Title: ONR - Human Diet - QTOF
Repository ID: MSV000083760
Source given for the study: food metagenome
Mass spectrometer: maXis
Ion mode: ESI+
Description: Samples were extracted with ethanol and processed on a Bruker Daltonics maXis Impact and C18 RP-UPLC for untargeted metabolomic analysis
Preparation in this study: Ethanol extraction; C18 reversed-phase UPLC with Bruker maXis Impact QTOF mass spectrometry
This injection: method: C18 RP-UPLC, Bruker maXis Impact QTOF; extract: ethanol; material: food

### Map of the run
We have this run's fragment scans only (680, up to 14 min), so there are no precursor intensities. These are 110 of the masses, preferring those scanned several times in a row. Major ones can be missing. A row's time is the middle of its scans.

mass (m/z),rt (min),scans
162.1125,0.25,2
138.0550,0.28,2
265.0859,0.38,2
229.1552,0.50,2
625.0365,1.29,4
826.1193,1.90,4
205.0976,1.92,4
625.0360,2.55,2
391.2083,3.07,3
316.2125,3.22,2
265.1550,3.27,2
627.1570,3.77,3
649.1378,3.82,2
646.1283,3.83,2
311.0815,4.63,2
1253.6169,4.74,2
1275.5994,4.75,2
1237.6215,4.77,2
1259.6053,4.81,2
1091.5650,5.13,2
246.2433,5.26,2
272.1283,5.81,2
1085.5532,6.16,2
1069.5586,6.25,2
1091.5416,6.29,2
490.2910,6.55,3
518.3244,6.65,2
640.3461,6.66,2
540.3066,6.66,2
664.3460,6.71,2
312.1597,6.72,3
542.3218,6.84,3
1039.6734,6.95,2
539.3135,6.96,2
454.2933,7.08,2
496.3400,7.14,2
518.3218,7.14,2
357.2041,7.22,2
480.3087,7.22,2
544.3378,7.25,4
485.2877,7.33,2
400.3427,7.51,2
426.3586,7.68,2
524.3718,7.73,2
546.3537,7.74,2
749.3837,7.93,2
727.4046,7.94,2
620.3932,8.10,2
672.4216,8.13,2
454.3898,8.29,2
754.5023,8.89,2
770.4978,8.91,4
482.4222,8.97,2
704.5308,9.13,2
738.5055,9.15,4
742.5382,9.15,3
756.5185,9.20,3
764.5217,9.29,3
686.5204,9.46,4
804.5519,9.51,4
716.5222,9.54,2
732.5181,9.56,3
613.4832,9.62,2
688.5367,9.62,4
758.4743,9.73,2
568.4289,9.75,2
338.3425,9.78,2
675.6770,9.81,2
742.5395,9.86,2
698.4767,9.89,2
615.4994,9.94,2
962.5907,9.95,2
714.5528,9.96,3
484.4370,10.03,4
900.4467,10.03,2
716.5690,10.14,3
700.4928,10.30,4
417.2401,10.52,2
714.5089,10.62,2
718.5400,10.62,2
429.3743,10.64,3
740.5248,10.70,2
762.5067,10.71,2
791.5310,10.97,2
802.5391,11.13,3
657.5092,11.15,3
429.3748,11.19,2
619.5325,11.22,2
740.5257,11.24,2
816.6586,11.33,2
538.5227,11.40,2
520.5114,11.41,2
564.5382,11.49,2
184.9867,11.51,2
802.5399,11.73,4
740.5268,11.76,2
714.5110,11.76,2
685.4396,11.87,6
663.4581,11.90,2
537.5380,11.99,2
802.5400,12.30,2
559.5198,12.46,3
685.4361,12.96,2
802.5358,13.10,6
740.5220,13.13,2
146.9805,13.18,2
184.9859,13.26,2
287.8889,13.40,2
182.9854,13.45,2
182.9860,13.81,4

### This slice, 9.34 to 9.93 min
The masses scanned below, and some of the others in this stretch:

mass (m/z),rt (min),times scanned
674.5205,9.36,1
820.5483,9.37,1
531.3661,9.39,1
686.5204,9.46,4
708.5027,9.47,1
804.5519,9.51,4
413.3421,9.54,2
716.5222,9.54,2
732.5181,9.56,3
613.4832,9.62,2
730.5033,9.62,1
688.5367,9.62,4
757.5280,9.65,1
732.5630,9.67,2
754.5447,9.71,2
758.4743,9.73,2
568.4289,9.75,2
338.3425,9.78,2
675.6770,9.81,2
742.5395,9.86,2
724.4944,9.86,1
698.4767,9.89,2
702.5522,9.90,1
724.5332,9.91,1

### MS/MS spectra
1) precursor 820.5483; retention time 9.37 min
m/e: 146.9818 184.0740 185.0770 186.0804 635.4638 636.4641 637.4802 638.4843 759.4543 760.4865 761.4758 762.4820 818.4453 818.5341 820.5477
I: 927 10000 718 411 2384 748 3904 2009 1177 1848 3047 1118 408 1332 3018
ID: Tentative composition C44H80NNaO9P+. Confidence 0.81.
Annotated peaks: 146.9818: C2H5NaO4P+; 761.4758: C41H71NaO9P+ (loss of C3H9N); 820.5477: C44H80NNaO9P+ precursor

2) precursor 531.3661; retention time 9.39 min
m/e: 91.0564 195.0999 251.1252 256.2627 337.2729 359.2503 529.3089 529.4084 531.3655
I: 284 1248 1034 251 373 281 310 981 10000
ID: Tentative composition C30H52NaO6+.
Annotated peaks: 195.0999: C9H16NaO3+; 251.1252: C12H20NaO4+; 337.2729: C19H38NaO3+ (loss of C11H14O3); 531.3655: C30H52NaO6+ precursor

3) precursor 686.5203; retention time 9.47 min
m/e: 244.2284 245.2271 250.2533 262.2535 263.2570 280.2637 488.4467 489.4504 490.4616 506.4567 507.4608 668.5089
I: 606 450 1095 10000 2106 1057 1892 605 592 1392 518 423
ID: A weak lead: HexCer 32:2;O3, C38H71NO9, [M+H]+. Confidence 0.62.
Annotated peaks: 244.2284: C14H30NO2+; 245.2271: C18H29+; 250.2533: C17H32N+; 262.2535: C18H32N+; 280.2637: C18H34NO+; 488.4467: C32H58NO2+ (loss of C6H14O7); 490.4616: C32H60NO2+ (loss of C6H12O7); 506.4567: C32H60NO3+ (loss of C6H12O6); 668.5089: C38H70NO8+ (loss of H2O)

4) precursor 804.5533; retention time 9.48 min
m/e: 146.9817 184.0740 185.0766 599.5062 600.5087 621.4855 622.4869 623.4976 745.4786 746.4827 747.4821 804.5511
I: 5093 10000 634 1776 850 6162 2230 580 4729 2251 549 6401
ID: Composition C44H80NNaO8P+; not identified further. Confidence 0.98. Class: Glycerophospholipids.
Annotated peaks: 146.9817: C2H5NaO4P+; 599.5062: C39H67O4+; 745.4786: C41H71NaO8P+ (loss of C3H9N); 804.5511: C44H80NNaO8P+ precursor

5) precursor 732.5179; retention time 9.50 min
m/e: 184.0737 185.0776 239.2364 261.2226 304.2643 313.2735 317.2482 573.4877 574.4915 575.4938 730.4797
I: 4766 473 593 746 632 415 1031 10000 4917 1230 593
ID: Tentative composition C39H75NO9P+. Confidence 0.61.
Annotated peaks: 184.0737: C5H15NO4P+; 261.2226: C18H29O+; 304.2643: C20H34NO+; 313.2735: C19H37O3+; 317.2482: C21H33O2+; 573.4877: C37H65O4+

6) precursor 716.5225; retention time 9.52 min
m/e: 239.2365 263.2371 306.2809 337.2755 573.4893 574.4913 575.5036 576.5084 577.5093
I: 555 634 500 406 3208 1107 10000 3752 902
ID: Lipid: PE 34:2 (C39H74NO8P, [M+H]+).
Annotated peaks: 239.2365: C16H31O+; 263.2371: C18H31O+; 306.2809: C20H36NO+; 337.2755: C21H37O3+; 573.4893: C37H65O4+; 575.5036: C37H67O4+ (loss of C2H8NO4P)

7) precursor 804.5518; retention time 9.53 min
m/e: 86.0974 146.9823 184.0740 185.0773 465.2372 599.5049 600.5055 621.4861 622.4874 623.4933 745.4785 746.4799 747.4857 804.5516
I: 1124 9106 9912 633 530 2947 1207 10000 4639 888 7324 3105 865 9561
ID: Composition C44H80NNaO8P+; not identified further. Confidence 0.98.
Annotated peaks: 86.0974: C5H12N+; 146.9823: C2H5NaO4P+; 599.5049: C39H67O4+; 745.4785: C41H71NaO8P+ (loss of C3H9N); 804.5516: C44H80NNaO8P+ precursor

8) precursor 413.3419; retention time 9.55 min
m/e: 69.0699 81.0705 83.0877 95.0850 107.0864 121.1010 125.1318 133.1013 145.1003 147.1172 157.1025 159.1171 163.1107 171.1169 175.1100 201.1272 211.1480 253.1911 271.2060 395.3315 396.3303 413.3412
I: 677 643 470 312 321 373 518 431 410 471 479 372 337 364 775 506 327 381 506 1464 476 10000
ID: Ion C28H45O2+, likely [M+H]+ of C28H44O2; structure open. Confidence 0.85.
Annotated peaks: 69.0699: C5H9+; 81.0705: C6H9+; 95.0850: C7H11+; 107.0864: C8H11+; 121.1010: C9H13+; 125.1318: C9H17+; 133.1013: C10H13+; 147.1172: C11H15+; 157.1025: C12H13+; 159.1171: C12H15+; 171.1169: C13H15+; 201.1272: C14H17O+; 211.1480: C16H19+; 271.2060: C19H27O+ (loss of C9H18O); 395.3315: C28H43O+ (loss of H2O); 413.3412: C28H45O2+ precursor

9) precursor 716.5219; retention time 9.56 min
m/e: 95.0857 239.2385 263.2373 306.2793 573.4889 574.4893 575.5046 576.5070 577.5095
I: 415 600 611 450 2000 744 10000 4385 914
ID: Lipid: PE 34:2 (C39H74NO8P, [M+H]+).
Annotated peaks: 95.0857: C7H11+; 263.2373: C18H31O+; 306.2793: C20H36NO+; 573.4889: C37H65O4+; 575.5046: C37H67O4+ (loss of C2H8NO4P)

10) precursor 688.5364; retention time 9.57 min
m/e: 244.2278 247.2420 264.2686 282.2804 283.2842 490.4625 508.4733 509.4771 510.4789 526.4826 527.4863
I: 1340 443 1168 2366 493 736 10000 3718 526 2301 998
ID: A weak lead: HexCer 32:1;O3, C38H73NO9, [M+H]+. Confidence 0.55.
Annotated peaks: 244.2278: C14H30NO2+; 247.2420: C18H31+; 264.2686: C18H34N+; 282.2804: C18H36NO+; 490.4625: C32H60NO2+ (loss of C6H14O7); 508.4733: C32H62NO3+ (loss of C6H12O6); 526.4826: C32H64NO4+ (loss of C6H10O5)

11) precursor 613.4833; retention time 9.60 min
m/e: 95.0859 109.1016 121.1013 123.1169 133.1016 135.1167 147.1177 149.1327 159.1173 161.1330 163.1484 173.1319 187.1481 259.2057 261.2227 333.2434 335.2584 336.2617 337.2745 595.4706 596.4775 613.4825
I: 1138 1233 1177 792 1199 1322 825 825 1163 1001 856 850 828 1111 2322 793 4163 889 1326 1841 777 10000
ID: Ion C39H65O5+, likely [M+H]+ of C39H64O5; structure open. Confidence 0.95.
Annotated peaks: 95.0859: C7H11+; 109.1016: C8H13+; 121.1013: C9H13+; 123.1169: C9H15+; 133.1016: C10H13+; 135.1167: C10H15+; 147.1177: C11H15+; 149.1327: C11H17+; 159.1173: C12H15+; 161.1330: C12H17+; 163.1484: C12H19+; 173.1319: C13H17+; 187.1481: C14H19+; 259.2057: C18H27O+; 261.2227: C18H29O+; 333.2434: C21H33O3+; 335.2584: C21H35O3+; 337.2745: C21H37O3+; 613.4825: C39H65O5+ precursor

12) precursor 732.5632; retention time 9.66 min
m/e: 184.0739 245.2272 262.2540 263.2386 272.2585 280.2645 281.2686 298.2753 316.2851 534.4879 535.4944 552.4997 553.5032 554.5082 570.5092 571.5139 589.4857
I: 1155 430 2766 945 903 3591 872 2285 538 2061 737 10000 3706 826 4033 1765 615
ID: Ion C40H78NO10+, likely [M+H]+ of C40H77NO10; structure open. Confidence 0.99.
Annotated peaks: 245.2272: C18H29+; 262.2540: C18H32N+; 272.2585: C16H34NO2+; 280.2645: C18H34NO+; 298.2753: C18H36NO2+; 316.2851: C18H38NO3+; 534.4879: C34H64NO3+ (loss of C6H14O7); 552.4997: C34H66NO4+ (loss of C6H12O6); 570.5092: C34H68NO5+ (loss of C6H10O5); 589.4857: C37H65O5+

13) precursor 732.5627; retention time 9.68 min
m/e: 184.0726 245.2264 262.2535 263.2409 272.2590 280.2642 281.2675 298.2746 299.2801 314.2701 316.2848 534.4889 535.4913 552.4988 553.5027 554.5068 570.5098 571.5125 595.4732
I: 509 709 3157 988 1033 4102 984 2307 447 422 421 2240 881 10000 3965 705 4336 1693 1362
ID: Ion C40H78NO10+, likely [M+H]+ of C40H77NO10; structure open. Confidence 0.99.
Annotated peaks: 245.2264: C18H29+; 262.2535: C18H32N+; 272.2590: C16H34NO2+; 280.2642: C18H34NO+; 298.2746: C18H36NO2+; 314.2701: C18H36NO3+; 316.2848: C18H38NO3+; 534.4889: C34H64NO3+ (loss of C6H14O7); 552.4988: C34H66NO4+ (loss of C6H12O6); 570.5098: C34H68NO5+ (loss of C6H10O5)

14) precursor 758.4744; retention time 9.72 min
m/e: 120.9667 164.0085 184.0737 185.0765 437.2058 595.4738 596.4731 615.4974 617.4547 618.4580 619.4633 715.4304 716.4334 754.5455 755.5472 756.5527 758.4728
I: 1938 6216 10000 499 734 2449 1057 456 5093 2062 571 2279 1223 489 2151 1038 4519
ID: Composition C41H70NNaO8P+; not identified further. Confidence 0.92.
Annotated peaks: 164.0085: C2H8NNaO4P+; 595.4738: C39H63O4+ (loss of C2H7NNaO4P); 617.4547: C39H62NaO4+ (loss of C2H8NO4P); 715.4304: C39H65NaO8P+ (loss of C2H5N); 758.4728: C41H70NNaO8P+ precursor

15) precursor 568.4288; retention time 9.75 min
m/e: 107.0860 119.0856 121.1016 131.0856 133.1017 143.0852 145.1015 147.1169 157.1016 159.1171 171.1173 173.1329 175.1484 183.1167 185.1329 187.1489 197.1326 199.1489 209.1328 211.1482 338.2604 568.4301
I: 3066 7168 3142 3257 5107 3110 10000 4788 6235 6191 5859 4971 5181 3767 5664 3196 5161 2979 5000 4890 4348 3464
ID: Fragments with one fitting formula: 173.1329 C13H17+, 171.1173 C13H15+, 159.1171 C12H15+, 157.1016 C12H13+, 147.1169 C11H15+, 145.1015 C11H13+, 133.1017 C10H13+, 131.0856 C10H11+, 121.1016 C9H13+, 119.0856 C9H11+, 107.0860 C8H11+. Ranked ion formulas (unconfirmed): C36H59NO2P+, score 0.13.

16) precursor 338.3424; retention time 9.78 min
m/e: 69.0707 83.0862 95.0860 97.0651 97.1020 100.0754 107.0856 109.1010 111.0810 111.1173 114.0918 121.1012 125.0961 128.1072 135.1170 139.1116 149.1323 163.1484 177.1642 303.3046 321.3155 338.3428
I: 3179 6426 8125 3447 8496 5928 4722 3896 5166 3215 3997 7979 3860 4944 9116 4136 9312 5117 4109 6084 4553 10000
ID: Composition C22H44NO+; not identified further. Confidence 1.00.
Annotated peaks: 69.0707: C5H9+; 83.0862: C6H11+; 95.0860: C7H11+; 97.0651: C6H9O+; 97.1020: C7H13+; 100.0754: C5H10NO+; 107.0856: C8H11+; 109.1010: C8H13+; 111.0810: C7H11O+; 111.1173: C8H15+; 114.0918: C6H12NO+; 121.1012: C9H13+; 125.0961: C8H13O+; 128.1072: C7H14NO+; 135.1170: C10H15+; 139.1116: C9H15O+ (loss of C13H29N); 149.1323: C11H17+; 163.1484: C12H19+; 177.1642: C13H21+; 303.3046: C22H39+ (loss of H2O + NH3); 321.3155: C22H41O+ (loss of NH3); 338.3428: C22H44NO+ precursor

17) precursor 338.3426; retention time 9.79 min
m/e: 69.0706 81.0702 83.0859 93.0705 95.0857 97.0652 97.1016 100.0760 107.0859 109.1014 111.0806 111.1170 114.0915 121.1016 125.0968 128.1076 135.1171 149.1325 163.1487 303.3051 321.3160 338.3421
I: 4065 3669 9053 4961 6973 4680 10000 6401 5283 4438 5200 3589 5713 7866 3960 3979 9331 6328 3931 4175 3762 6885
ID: Composition C22H44NO+; not identified further. Confidence 1.00.
Annotated peaks: 69.0706: C5H9+; 81.0702: C6H9+; 83.0859: C6H11+; 93.0705: C7H9+; 95.0857: C7H11+; 97.0652: C6H9O+; 97.1016: C7H13+; 100.0760: C5H10NO+; 107.0859: C8H11+; 109.1014: C8H13+; 111.0806: C7H11O+; 111.1170: C8H15+; 114.0915: C6H12NO+; 121.1016: C9H13+; 125.0968: C8H13O+; 128.1076: C7H14NO+; 135.1171: C10H15+; 149.1325: C11H17+; 163.1487: C12H19+; 303.3051: C22H39+ (loss of H2O + NH3); 321.3160: C22H41O+ (loss of NH3); 338.3421: C22H44NO+ precursor

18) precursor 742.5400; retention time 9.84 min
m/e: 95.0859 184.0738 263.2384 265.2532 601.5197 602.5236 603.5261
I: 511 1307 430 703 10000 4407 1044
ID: Composition C41H77NO8P+; not identified further. Confidence 1.00.
Annotated peaks: 95.0859: C7H11+; 184.0738: C5H15NO4P+; 263.2384: C18H31O+; 265.2532: C18H33O+; 601.5197: C39H69O4+ (loss of C2H8NO4P)

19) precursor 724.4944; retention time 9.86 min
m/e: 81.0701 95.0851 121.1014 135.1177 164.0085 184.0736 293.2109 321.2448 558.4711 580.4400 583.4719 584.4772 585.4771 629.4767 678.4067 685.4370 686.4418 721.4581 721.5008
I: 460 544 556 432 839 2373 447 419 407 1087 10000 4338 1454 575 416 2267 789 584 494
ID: Composition C40H71NO8P+; not identified further.

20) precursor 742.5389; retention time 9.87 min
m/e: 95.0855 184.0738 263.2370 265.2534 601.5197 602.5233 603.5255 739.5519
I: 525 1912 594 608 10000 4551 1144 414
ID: Composition C41H77NO8P+; not identified further. Confidence 1.00.
Annotated peaks: 95.0855: C7H11+; 184.0738: C5H15NO4P+; 263.2370: C18H31O+; 265.2534: C18H33O+; 601.5197: C39H69O4+ (loss of C2H8NO4P)

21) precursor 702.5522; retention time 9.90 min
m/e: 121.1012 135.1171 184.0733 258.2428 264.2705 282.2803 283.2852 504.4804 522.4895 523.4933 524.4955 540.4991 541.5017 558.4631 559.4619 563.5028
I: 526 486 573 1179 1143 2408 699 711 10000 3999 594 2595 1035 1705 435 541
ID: A weak lead: HexCer 33:1;O3, C39H75NO9, [M+H]+. Confidence 0.57.
Annotated peaks: 121.1012: C9H13+; 135.1171: C10H15+; 258.2428: C15H32NO2+; 282.2803: C18H36NO+; 504.4804: C33H62NO2+ (loss of C6H14O7); 522.4895: C33H64NO3+ (loss of C6H12O6); 540.4991: C33H66NO4+ (loss of C6H10O5); 563.5028: C36H67O4+ (loss of C3H9NO5)

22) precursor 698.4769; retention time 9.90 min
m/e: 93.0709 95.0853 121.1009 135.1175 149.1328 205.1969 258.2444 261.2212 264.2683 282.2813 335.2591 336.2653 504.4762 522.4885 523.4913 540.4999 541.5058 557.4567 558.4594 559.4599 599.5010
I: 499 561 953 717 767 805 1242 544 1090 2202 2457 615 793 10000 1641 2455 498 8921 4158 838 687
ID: phosphatidylethanolamine; PE 33:4; C38H68NO8P; [M+H]+. Sum composition; the individual chains are not resolved.
Annotated peaks: 93.0709: C7H9+; 95.0853: C7H11+; 121.1009: C9H13+; 135.1175: C10H15+; 149.1328: C11H17+; 261.2212: C18H29O+; 264.2683: C18H34N+; 335.2591: C21H35O3+; 522.4885: C33H64NO3+ (loss of C5H5O5P); 540.4999: C33H66NO4+ (loss of C5H3O4P); 557.4567: C36H61O4+ (loss of C2H8NO4P)

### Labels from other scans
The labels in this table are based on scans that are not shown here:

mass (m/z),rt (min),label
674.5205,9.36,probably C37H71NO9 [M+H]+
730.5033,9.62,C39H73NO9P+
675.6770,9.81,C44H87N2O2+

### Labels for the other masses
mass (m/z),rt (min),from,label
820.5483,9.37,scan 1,tentatively C44H80NNaO9P+
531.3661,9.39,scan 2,tentatively C30H52NaO6+
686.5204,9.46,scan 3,"tentatively HexCer 32:2;O3, C38H71NO9 [M+H]+"
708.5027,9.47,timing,probably [M+Na]+ of the molecule that gives 686.5204 (tentatively HexCer 32:2;O3)
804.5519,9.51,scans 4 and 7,C44H80NNaO8P+
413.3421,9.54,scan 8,probably C28H44O2 [M+H]+
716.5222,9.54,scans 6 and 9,"PE 34:2, C39H74NO8P [M+H]+"
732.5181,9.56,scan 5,tentatively C39H75NO9P+
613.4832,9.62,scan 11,probably C39H64O5 [M+H]+
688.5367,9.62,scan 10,"tentatively HexCer 32:1;O3, C38H73NO9 [M+H]+"
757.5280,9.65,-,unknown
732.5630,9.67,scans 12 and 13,probably C40H77NO10 [M+H]+
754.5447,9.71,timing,probably [M+Na]+ of the molecule that gives 732.5630 (C40H77NO10)
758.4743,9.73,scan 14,C41H70NNaO8P+
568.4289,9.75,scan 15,unknown
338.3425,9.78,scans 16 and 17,C22H44NO+
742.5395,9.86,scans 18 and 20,C41H77NO8P+
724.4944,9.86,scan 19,probably C40H71NO8P+
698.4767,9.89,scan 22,"PE 33:4, C38H68NO8P [M+H]+"
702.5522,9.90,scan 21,"tentatively HexCer 33:1;O3, C39H75NO9 [M+H]+"
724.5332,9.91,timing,probably [M+Na]+ of the molecule that gives 702.5522 (tentatively HexCer 33:1;O3)

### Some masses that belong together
- At 9.46 min, 2 masses probably come from one molecule, tentatively HexCer 32:2;O3 (C38H71NO9): 686.5204 [M+H]+ and 708.5027 [M+Na]+.
- At 9.67 min, 2 masses probably come from one molecule, C40H77NO10: 732.5630 [M+H]+ and 754.5447 [M+Na]+.
- At 9.90 min, 2 masses probably come from one molecule, tentatively HexCer 33:1;O3 (C39H75NO9): 702.5522 [M+H]+ and 724.5332 [M+Na]+.